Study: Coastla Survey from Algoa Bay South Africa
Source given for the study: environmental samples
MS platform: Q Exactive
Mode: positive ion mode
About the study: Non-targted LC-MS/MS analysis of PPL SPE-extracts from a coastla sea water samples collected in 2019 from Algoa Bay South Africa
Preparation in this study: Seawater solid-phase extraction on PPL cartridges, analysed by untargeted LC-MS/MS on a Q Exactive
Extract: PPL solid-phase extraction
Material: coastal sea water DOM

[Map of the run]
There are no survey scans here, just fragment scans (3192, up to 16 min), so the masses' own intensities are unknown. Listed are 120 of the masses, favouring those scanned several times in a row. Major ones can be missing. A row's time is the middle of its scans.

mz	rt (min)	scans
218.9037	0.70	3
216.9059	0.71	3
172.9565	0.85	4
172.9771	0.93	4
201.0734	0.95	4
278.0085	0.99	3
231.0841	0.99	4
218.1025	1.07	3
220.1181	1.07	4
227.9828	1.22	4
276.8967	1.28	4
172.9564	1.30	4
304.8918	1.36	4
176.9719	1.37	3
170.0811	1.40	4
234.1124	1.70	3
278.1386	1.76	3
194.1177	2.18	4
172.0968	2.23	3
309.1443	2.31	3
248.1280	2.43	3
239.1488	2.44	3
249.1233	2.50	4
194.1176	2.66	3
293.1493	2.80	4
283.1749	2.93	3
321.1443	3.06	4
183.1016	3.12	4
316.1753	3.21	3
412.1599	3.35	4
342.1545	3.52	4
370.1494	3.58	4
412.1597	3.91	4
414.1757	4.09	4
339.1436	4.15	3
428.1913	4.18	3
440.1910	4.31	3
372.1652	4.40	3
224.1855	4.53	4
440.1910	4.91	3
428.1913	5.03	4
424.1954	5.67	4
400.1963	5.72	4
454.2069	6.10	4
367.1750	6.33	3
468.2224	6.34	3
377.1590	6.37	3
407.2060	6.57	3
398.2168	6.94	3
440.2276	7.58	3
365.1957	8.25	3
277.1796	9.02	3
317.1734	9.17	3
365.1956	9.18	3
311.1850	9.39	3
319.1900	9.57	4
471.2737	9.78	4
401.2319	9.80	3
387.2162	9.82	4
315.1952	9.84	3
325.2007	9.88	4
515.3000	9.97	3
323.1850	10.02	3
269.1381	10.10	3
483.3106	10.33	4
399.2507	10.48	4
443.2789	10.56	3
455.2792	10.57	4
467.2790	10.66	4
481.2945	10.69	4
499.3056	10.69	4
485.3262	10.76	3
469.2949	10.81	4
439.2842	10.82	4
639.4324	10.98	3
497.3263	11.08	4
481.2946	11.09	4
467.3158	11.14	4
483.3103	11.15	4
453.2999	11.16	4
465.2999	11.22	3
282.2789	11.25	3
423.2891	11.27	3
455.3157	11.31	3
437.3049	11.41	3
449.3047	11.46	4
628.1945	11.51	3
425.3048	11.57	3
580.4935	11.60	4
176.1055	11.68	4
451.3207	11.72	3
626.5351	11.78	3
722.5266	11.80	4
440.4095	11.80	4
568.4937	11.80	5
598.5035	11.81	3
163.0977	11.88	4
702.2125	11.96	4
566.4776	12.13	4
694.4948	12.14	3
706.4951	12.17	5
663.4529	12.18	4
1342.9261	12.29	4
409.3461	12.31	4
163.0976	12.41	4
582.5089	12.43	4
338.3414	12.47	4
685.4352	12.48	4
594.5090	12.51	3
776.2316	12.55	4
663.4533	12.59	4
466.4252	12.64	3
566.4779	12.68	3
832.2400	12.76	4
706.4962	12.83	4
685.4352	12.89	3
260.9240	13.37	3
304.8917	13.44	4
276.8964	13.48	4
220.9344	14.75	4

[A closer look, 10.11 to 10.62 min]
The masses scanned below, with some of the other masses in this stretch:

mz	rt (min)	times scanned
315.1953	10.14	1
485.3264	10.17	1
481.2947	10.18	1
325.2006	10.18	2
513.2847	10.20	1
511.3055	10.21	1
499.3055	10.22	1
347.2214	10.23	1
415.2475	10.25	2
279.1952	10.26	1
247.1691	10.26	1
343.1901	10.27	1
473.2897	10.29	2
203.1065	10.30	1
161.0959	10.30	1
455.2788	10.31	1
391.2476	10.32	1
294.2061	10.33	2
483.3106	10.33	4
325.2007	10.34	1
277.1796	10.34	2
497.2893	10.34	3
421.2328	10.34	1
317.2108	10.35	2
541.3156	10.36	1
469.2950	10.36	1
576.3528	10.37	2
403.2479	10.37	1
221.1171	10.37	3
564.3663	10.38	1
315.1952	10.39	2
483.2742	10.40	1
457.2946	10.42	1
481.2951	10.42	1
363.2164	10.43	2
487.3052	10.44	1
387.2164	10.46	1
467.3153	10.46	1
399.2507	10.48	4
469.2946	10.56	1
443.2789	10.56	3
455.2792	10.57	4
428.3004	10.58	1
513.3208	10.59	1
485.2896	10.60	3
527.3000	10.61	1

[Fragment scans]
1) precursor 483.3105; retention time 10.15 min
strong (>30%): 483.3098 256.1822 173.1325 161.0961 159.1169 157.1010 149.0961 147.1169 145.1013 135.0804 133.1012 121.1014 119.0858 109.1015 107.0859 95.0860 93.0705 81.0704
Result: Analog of 11-Anhydro-16-oxoalisol A (CC(CC(O)C(O)C(C)(C)O)C1=C2C=CC3C4(C)CCC(=O)C(C)(C)C4CCC3(C)C2(C)CC1=O); mass difference -4.0313, -H4. Ion C30H43O5+, neutral C30H42O5. Treat the relationship as a lead only.
Peak assignments: 81.0704 = C6H9+; 93.0705 = C7H9+; 95.0860 = C7H11+; 107.0859 = C8H11+; 109.1015 = C8H13+; 119.0858 = C9H11+; 147.1169 = C11H15+; 173.1325 = C13H17+; 483.3098 = C30H43O5+ (precursor)

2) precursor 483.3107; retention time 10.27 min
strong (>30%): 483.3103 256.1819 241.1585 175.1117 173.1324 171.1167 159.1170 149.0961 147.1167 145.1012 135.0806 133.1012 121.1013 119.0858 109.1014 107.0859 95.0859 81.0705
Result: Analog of 11-Anhydro-16-oxoalisol A (CC(CC(O)C(O)C(C)(C)O)C1=C2C=CC3C4(C)CCC(=O)C(C)(C)C4CCC3(C)C2(C)CC1=O); mass difference -4.0313, -H4. Likely C30H42O5, observed as [M+H]+. The scaffold is a hypothesis.
Peak assignments: 81.0705 = C6H9+; 95.0859 = C7H11+; 107.0859 = C8H11+; 109.1014 = C8H13+; 119.0858 = C9H11+; 147.1167 = C11H15+; 171.1167 = C13H15+; 173.1324 = C13H17+; 483.3103 = C30H43O5+ (precursor)

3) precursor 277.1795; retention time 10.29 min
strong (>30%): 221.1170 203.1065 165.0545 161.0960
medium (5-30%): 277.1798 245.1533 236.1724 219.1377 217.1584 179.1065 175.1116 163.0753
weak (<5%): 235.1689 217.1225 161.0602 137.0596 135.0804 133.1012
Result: The ion is C17H25O3+.
Peak assignments: 137.0596 = C8H9O2+; 161.0602 = C10H9O2+; 163.0753 = C10H11O2+; 165.0545 = C9H9O3+; 179.1065 = C11H15O2+ (loss of C6H10O); 203.1065 = C13H15O2+ (loss of C4H10O); 217.1584 = C15H21O+ (loss of C2H4O2); 219.1377 = C14H19O2+ (loss of C3H6O); 221.1170 = C13H17O3+ (loss of C4H8); 235.1689 = C15H23O2+ (loss of C2H2O); 245.1533 = C16H21O2+ (loss of CH4O); 277.1798 = C17H25O3+ (precursor)

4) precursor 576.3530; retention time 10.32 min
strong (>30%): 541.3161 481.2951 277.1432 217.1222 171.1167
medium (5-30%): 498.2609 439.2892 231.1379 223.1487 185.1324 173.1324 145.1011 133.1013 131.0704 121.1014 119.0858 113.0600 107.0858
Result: C32H50NO8+; most likely C32H46O8 as [M+NH4]+. No structure assigned.
Peak assignments: 107.0858 = C8H11+; 113.0600 = C6H9O2+; 119.0858 = C9H11+; 131.0704 = C6H11O3+; 171.1167 = C13H15+; 173.1324 = C13H17+; 185.1324 = C14H17+; 217.1222 = C14H17O2+; 223.1487 = C17H19+; 231.1379 = C15H19O2+; 277.1432 = C16H21O4+; 481.2951 = C30H41O5+; 498.2609 = C29H38O7+•; 541.3161 = C32H45O7+ (loss of H2O + NH3)

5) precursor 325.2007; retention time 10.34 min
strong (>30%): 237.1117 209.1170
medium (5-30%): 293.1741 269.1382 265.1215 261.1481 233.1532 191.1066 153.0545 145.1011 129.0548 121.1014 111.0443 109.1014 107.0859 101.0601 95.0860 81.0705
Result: Ion formula probably C18H29O5+.
Peak assignments: 81.0705 = C6H9+; 95.0860 = C7H11+; 101.0601 = C5H9O2+; 107.0859 = C8H11+; 109.1014 = C8H13+; 111.0443 = C6H7O2+; 129.0548 = C6H9O3+; 153.0545 = C8H9O3+; 191.1066 = C12H15O2+; 209.1170 = C12H17O3+; 233.1532 = C15H21O2+ (loss of C3H8O3); 237.1117 = C13H17O4+ (loss of C5H12O); 261.1481 = C16H21O3+; 269.1382 = C14H21O5+ (loss of C4H8); 293.1741 = C17H25O4+ (loss of CH4O)

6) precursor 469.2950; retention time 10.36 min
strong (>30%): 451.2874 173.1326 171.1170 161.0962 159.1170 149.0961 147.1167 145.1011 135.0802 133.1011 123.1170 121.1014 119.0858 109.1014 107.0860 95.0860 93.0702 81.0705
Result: Ion formula probably C29H41O5+.
Peak assignments: 81.0705 = C6H9+; 93.0702 = C7H9+; 95.0860 = C7H11+; 107.0860 = C8H11+; 109.1014 = C8H13+; 119.0858 = C9H11+; 123.1170 = C9H15+; 147.1167 = C11H15+; 171.1170 = C13H15+; 173.1326 = C13H17+

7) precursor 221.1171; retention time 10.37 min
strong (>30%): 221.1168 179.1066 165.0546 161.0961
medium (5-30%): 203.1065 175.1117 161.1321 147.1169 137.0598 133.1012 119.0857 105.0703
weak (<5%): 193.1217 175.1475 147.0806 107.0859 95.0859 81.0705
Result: The ion is C13H17O3+.
Peak assignments: 105.0703 = C8H9+; 119.0857 = C9H11+; 137.0598 = C8H9O2+ (loss of C5H8O); 147.1169 = C11H15+ (loss of C2H2O3); 165.0546 = C9H9O3+ (loss of C4H8); 179.1066 = C11H15O2+ (loss of C2H2O); 203.1065 = C13H15O2+ (loss of H2O); 221.1168 = C13H17O3+ (precursor)

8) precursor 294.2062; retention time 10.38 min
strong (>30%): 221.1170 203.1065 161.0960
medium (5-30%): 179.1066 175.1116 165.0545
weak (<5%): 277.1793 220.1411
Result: The ion is C17H28NO3+. Class: Benzene and substituted derivatives.
Peak assignments: 165.0545 = C9H9O3+; 179.1066 = C11H15O2+; 221.1170 = C13H17O3+ (loss of C4H11N)

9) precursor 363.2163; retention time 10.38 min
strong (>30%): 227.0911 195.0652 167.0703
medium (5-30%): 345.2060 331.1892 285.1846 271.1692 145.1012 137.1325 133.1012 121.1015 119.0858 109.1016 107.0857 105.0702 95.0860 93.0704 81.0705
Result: C21H31O5+; most likely C21H30O5 as [M+H]+. No structure assigned.
Peak assignments: 81.0705 = C6H9+; 93.0704 = C7H9+; 95.0860 = C7H11+; 105.0702 = C8H9+; 107.0857 = C8H11+; 109.1016 = C8H13+; 119.0858 = C9H11+; 137.1325 = C10H17+; 167.0703 = C9H11O3+; 195.0652 = C10H11O4+; 227.0911 = C11H15O5+; 271.1692 = C18H23O2+ (loss of C3H8O3); 285.1846 = C19H25O2+ (loss of C2H6O3); 345.2060 = C21H29O4+ (loss of H2O)

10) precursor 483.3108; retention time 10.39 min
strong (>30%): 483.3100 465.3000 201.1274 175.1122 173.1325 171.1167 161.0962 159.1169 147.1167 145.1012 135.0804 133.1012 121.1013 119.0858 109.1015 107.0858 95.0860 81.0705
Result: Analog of 11-Anhydro-16-oxoalisol A (CC(CC(O)C(O)C(C)(C)O)C1=C2C=CC3C4(C)CCC(=O)C(C)(C)C4CCC3(C)C2(C)CC1=O); mass difference -4.0313, -H4. That gives C30H42O5 ([M+H]+). Most simply four fewer hydrogens (two more double bonds or rings), position undetermined. The link is tentative.
Peak assignments: 81.0705 = C6H9+; 95.0860 = C7H11+; 107.0858 = C8H11+; 109.1015 = C8H13+; 119.0858 = C9H11+; 147.1167 = C11H15+; 171.1167 = C13H15+; 173.1325 = C13H17+; 201.1274 = C14H17O+; 483.3100 = C30H43O5+ (precursor)

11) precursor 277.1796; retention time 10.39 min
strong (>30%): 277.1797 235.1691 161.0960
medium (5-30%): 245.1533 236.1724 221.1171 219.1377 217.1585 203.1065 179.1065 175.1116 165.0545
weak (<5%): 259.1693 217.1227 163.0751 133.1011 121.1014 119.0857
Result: The ion is C17H25O3+.
Peak assignments: 165.0545 = C9H9O3+; 179.1065 = C11H15O2+ (loss of C6H10O); 203.1065 = C13H15O2+ (loss of C4H10O); 217.1227 = C14H17O2+ (loss of C3H8O); 217.1585 = C15H21O+ (loss of C2H4O2); 219.1377 = C14H19O2+ (loss of C3H6O); 221.1171 = C13H17O3+ (loss of C4H8); 235.1691 = C15H23O2+ (loss of C2H2O); 245.1533 = C16H21O2+ (loss of CH4O); 277.1797 = C17H25O3+ (precursor)

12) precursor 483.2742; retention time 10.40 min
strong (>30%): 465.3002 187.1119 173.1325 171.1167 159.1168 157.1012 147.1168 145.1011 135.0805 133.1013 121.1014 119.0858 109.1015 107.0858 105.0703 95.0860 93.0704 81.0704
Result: Level 3: related to the [M+H]+ ion of 5-[5-(acetyloxymethyl)-1,2,4a-trimethyl-7-oxo-3,4,8,8a-tetrahydro-2H-naphthalen-1-yl]-3-methylpentanoic acid, CC(=O)OCC1=CC(=O)CC2C1(C)CCC(C)C2(C)CCC(C)CC(=O)O, with +C7H4O (+104.0262 Da). Ion C29H39O6+, neutral C29H38O6. The scaffold is a hypothesis.
Peak assignments: 81.0704 = C6H9+; 93.0704 = C7H9+; 95.0860 = C7H11+; 105.0703 = C8H9+; 107.0858 = C8H11+; 109.1015 = C8H13+; 119.0858 = C9H11+; 147.1168 = C11H15+; 171.1167 = C13H15+; 173.1325 = C13H17+

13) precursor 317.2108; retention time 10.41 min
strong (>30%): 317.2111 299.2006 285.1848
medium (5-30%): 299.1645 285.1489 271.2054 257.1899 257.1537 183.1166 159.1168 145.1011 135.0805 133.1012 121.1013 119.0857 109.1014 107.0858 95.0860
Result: Level 3: related to the [M+H]+ ion of Damsin, C=C1C(=O)OC2C1CCC(C)C1CCC(=O)C12C, with +C5H8 (+68.0626 Da). Likely C20H28O3, observed as [M+H]+. The scaffold is a hypothesis.
Peak assignments: 95.0860 = C7H11+; 107.0858 = C8H11+; 119.0857 = C9H11+; 257.1537 = C17H21O2+ (loss of C3H8O); 257.1899 = C18H25O+ (loss of C2H4O2); 271.2054 = C19H27O+ (loss of CH2O2); 299.2006 = C20H27O2+ (loss of H2O); 317.2111 = C20H29O3+ (precursor)

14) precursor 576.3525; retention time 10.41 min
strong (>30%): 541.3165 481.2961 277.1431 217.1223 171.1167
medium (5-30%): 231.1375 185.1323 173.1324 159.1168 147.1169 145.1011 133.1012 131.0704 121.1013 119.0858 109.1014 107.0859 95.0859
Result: C32H50NO8+; most likely C32H46O8 as [M+NH4]+. No structure assigned.
Peak assignments: 95.0859 = C7H11+; 107.0859 = C8H11+; 109.1014 = C8H13+; 119.0858 = C9H11+; 131.0704 = C6H11O3+; 147.1169 = C11H15+; 171.1167 = C13H15+; 173.1324 = C13H17+; 185.1323 = C14H17+; 217.1223 = C14H17O2+; 231.1375 = C15H19O2+; 277.1431 = C16H21O4+; 481.2961 = C30H41O5+; 541.3165 = C32H45O7+ (loss of H2O + NH3)

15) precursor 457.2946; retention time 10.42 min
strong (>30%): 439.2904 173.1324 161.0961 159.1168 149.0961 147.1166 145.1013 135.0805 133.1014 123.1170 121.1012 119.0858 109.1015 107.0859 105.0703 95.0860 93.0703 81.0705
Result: The ion is C28H41O5+.
Peak assignments: 81.0705 = C6H9+; 93.0703 = C7H9+; 95.0860 = C7H11+; 105.0703 = C8H9+; 107.0859 = C8H11+; 109.1015 = C8H13+; 119.0858 = C9H11+; 123.1170 = C9H15+; 147.1166 = C11H15+; 173.1324 = C13H17+

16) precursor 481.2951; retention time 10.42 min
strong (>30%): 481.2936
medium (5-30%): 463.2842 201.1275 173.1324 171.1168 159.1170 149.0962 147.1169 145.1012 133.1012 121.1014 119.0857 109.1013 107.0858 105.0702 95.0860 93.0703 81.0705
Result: The ion is C30H41O5+.
Peak assignments: 81.0705 = C6H9+; 93.0703 = C7H9+; 95.0860 = C7H11+; 105.0702 = C8H9+; 107.0858 = C8H11+; 109.1013 = C8H13+; 119.0857 = C9H11+; 147.1169 = C11H15+; 171.1168 = C13H15+; 173.1324 = C13H17+; 201.1275 = C14H17O+; 463.2842 = C30H39O4+ (loss of H2O); 481.2936 = C30H41O5+ (precursor)

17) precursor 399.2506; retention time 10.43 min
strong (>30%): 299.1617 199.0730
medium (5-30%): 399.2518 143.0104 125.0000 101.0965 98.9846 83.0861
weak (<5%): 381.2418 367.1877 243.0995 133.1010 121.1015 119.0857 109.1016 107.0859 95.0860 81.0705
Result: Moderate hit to Tri(butoxyethyl)phosphate, CCCCOCCOP(=O)(OCCOCCCC)OCCOCCCC; C18H39O7P as [M+H]+. The formula is firmer than the structure.
Peak assignments: 83.0861 = C6H11+; 98.9846 = H4O4P+; 101.0965 = C6H13O+; 125.0000 = C2H6O4P+; 143.0104 = C2H8O5P+; 199.0730 = C6H16O5P+; 243.0995 = C8H20O6P+; 299.1617 = C12H28O6P+; 399.2518 = C18H40O7P+ (precursor)

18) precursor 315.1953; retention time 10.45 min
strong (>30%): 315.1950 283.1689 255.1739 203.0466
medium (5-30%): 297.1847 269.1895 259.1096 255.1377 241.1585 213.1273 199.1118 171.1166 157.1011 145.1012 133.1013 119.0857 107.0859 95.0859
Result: The ion is C20H27O3+.
Peak assignments: 95.0859 = C7H11+; 107.0859 = C8H11+; 119.0857 = C9H11+; 171.1166 = C13H15+; 199.1118 = C14H15O+; 213.1273 = C15H17O+; 241.1585 = C17H21O+ (loss of C3H6O2); 255.1377 = C17H19O2+ (loss of C3H8O); 255.1739 = C18H23O+ (loss of C2H4O2); 269.1895 = C19H25O+ (loss of CH2O2); 283.1689 = C19H23O2+ (loss of CH4O); 297.1847 = C20H25O2+ (loss of H2O); 315.1950 = C20H27O3+ (precursor)
Candidates, with the chance of each: COC12CCC3(C)C(CCC4C5(C)CCCC43OC5=O)(C1)C(=O)C2 as [M+H-H2O]+ (0.06); Momilactone A, C=CC1(C)CCC2C(=CC3OC(=O)C4(C)C(=O)CCC2(C)C34)C1 as [M+H]+ (0.06); something else (0.88)

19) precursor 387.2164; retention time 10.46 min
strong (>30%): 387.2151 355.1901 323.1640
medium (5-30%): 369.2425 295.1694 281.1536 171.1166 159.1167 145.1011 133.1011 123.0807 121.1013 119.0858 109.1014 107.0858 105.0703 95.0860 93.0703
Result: The ion is C23H31O5+.
Peak assignments: 93.0703 = C7H9+; 95.0860 = C7H11+; 105.0703 = C8H9+; 107.0858 = C8H11+; 109.1014 = C8H13+; 119.0858 = C9H11+; 171.1166 = C13H15+; 281.1536 = C19H21O2+; 295.1694 = C20H23O2+ (loss of C3H8O3); 323.1640 = C21H23O3+; 355.1901 = C22H27O4+ (loss of CH4O); 387.2151 = C23H31O5+ (precursor)

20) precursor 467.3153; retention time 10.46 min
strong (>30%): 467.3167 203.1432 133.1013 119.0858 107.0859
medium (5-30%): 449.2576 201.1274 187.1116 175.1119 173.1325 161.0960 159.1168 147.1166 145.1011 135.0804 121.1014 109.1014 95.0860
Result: The ion is C30H43O4+.
Peak assignments: 95.0860 = C7H11+; 107.0859 = C8H11+; 109.1014 = C8H13+; 119.0858 = C9H11+; 147.1166 = C11H15+; 173.1325 = C13H17+; 201.1274 = C14H17O+; 203.1432 = C14H19O+; 467.3167 = C30H43O4+ (precursor)

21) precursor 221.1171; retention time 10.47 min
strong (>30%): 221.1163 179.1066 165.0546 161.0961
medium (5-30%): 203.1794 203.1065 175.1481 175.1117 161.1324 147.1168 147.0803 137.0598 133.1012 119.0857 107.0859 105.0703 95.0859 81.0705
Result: The ion is C13H17O3+.
Peak assignments: 81.0705 = C6H9+; 95.0859 = C7H11+; 105.0703 = C8H9+; 107.0859 = C8H11+; 119.0857 = C9H11+; 137.0598 = C8H9O2+ (loss of C5H8O); 147.0803 = C10H11O+ (loss of C3H6O2); 147.1168 = C11H15+ (loss of C2H2O3); 165.0546 = C9H9O3+ (loss of C4H8); 179.1066 = C11H15O2+ (loss of C2H2O); 203.1065 = C13H15O2+ (loss of H2O); 221.1163 = C13H17O3+ (precursor)

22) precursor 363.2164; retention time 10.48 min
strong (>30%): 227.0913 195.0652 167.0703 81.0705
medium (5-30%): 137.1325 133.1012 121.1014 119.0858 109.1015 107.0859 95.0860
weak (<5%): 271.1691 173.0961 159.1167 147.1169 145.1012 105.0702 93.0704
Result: C21H31O5+; most likely C21H30O5 as [M+H]+. No structure assigned.
Peak assignments: 81.0705 = C6H9+; 93.0704 = C7H9+; 95.0860 = C7H11+; 107.0859 = C8H11+; 109.1015 = C8H13+; 119.0858 = C9H11+; 137.1325 = C10H17+; 167.0703 = C9H11O3+; 195.0652 = C10H11O4+; 227.0913 = C11H15O5+; 271.1691 = C18H23O2+ (loss of C3H8O3)

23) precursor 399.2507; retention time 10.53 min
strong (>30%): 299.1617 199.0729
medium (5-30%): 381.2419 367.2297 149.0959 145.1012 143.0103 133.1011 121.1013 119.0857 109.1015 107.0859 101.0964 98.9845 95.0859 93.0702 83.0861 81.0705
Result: [M+H]+ of C18H39O7P, probably Tri(butoxyethyl)phosphate, CCCCOCCOP(=O)(OCCOCCCC)OCCOCCCC. Class: Organic phosphoric acids and derivatives.
Peak assignments: 81.0705 = C6H9+; 83.0861 = C6H11+; 93.0702 = C7H9+; 95.0859 = C7H11+; 98.9845 = H4O4P+; 101.0964 = C6H13O+; 107.0859 = C8H11+; 109.1015 = C8H13+; 119.0857 = C9H11+; 143.0103 = C2H8O5P+; 199.0729 = C6H16O5P+; 299.1617 = C12H28O6P+
Candidates for C18H39O7P [M+H]+, with the chance of each: Tri(butoxyethyl)phosphate, CCCCOCCOP(=O)(OCCOCCCC)OCCOCCCC (0.78); tris(3-hydroxyhexyl) phosphate, CCCC(O)CCOP(=O)(OCCC(O)CCC)OCCC(O)CCC (0.04); tris(6-hydroxyhexyl) phosphate, O=P(OCCCCCCO)(OCCCCCCO)OCCCCCCO (0.04); tris[2-(2-methylpropoxy)ethyl] phosphate, CC(C)COCCOP(=O)(OCCOCC(C)C)OCCOCC(C)C (0.03); something else (0.11)

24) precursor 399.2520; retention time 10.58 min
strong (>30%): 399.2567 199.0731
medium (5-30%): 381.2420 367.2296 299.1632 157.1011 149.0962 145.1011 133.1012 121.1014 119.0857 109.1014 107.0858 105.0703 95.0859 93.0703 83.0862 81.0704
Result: Neutral losses: H2O to 381.2420. Small ions: 119.0857 C9H11+, 109.1014 C8H13+, 107.0858 C8H11+, 105.0703 C8H9+, 95.0859 C7H11+, 93.0703 C7H9+.

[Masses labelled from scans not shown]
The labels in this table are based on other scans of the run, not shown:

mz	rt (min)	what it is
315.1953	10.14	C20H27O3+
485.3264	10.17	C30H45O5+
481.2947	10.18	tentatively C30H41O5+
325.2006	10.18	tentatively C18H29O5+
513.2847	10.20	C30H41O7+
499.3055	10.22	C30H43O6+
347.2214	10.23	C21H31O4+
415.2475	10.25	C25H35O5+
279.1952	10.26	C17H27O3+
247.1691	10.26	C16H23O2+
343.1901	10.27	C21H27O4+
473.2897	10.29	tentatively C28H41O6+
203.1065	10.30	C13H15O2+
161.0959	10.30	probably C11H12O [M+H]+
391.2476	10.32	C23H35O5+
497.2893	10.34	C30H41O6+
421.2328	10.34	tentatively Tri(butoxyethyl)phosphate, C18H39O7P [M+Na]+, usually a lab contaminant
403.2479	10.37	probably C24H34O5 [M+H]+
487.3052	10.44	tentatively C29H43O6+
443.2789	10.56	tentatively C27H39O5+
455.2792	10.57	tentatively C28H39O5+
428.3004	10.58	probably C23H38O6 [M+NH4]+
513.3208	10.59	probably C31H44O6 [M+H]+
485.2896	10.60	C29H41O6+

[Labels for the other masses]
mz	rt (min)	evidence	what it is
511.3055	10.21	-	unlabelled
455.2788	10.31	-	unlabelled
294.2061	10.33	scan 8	C17H28NO3+
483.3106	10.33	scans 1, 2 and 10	probably C30H42O5 [M+H]+
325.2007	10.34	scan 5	tentatively C18H29O5+
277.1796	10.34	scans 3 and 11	C17H25O3+
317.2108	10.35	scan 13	probably C20H28O3 [M+H]+
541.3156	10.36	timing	probably [M+H-H2O]+ of the molecule that gives 576.3528 (C32H46O8)
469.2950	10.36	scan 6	tentatively C29H41O5+
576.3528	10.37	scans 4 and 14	probably C32H46O8 [M+NH4]+
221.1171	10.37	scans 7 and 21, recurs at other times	C13H17O3+ (perhaps background, or a peak's tail)
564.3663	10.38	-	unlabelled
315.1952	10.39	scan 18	C20H27O3+
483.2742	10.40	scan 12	probably C29H38O6 [M+H]+
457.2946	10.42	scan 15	C28H41O5+
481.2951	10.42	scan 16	C30H41O5+
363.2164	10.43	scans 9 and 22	probably C21H30O5 [M+H]+
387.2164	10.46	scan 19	C23H31O5+
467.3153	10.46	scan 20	C30H43O4+
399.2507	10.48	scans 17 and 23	likely Tri(butoxyethyl)phosphate, C18H39O7P [M+H]+, usually a lab contaminant
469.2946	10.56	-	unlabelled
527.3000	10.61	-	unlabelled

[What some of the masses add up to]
- At 10.37 min, 2 masses probably come from one molecule, C32H46O8: 576.3528 [M+NH4]+ and 541.3156 [M+H-H2O]+.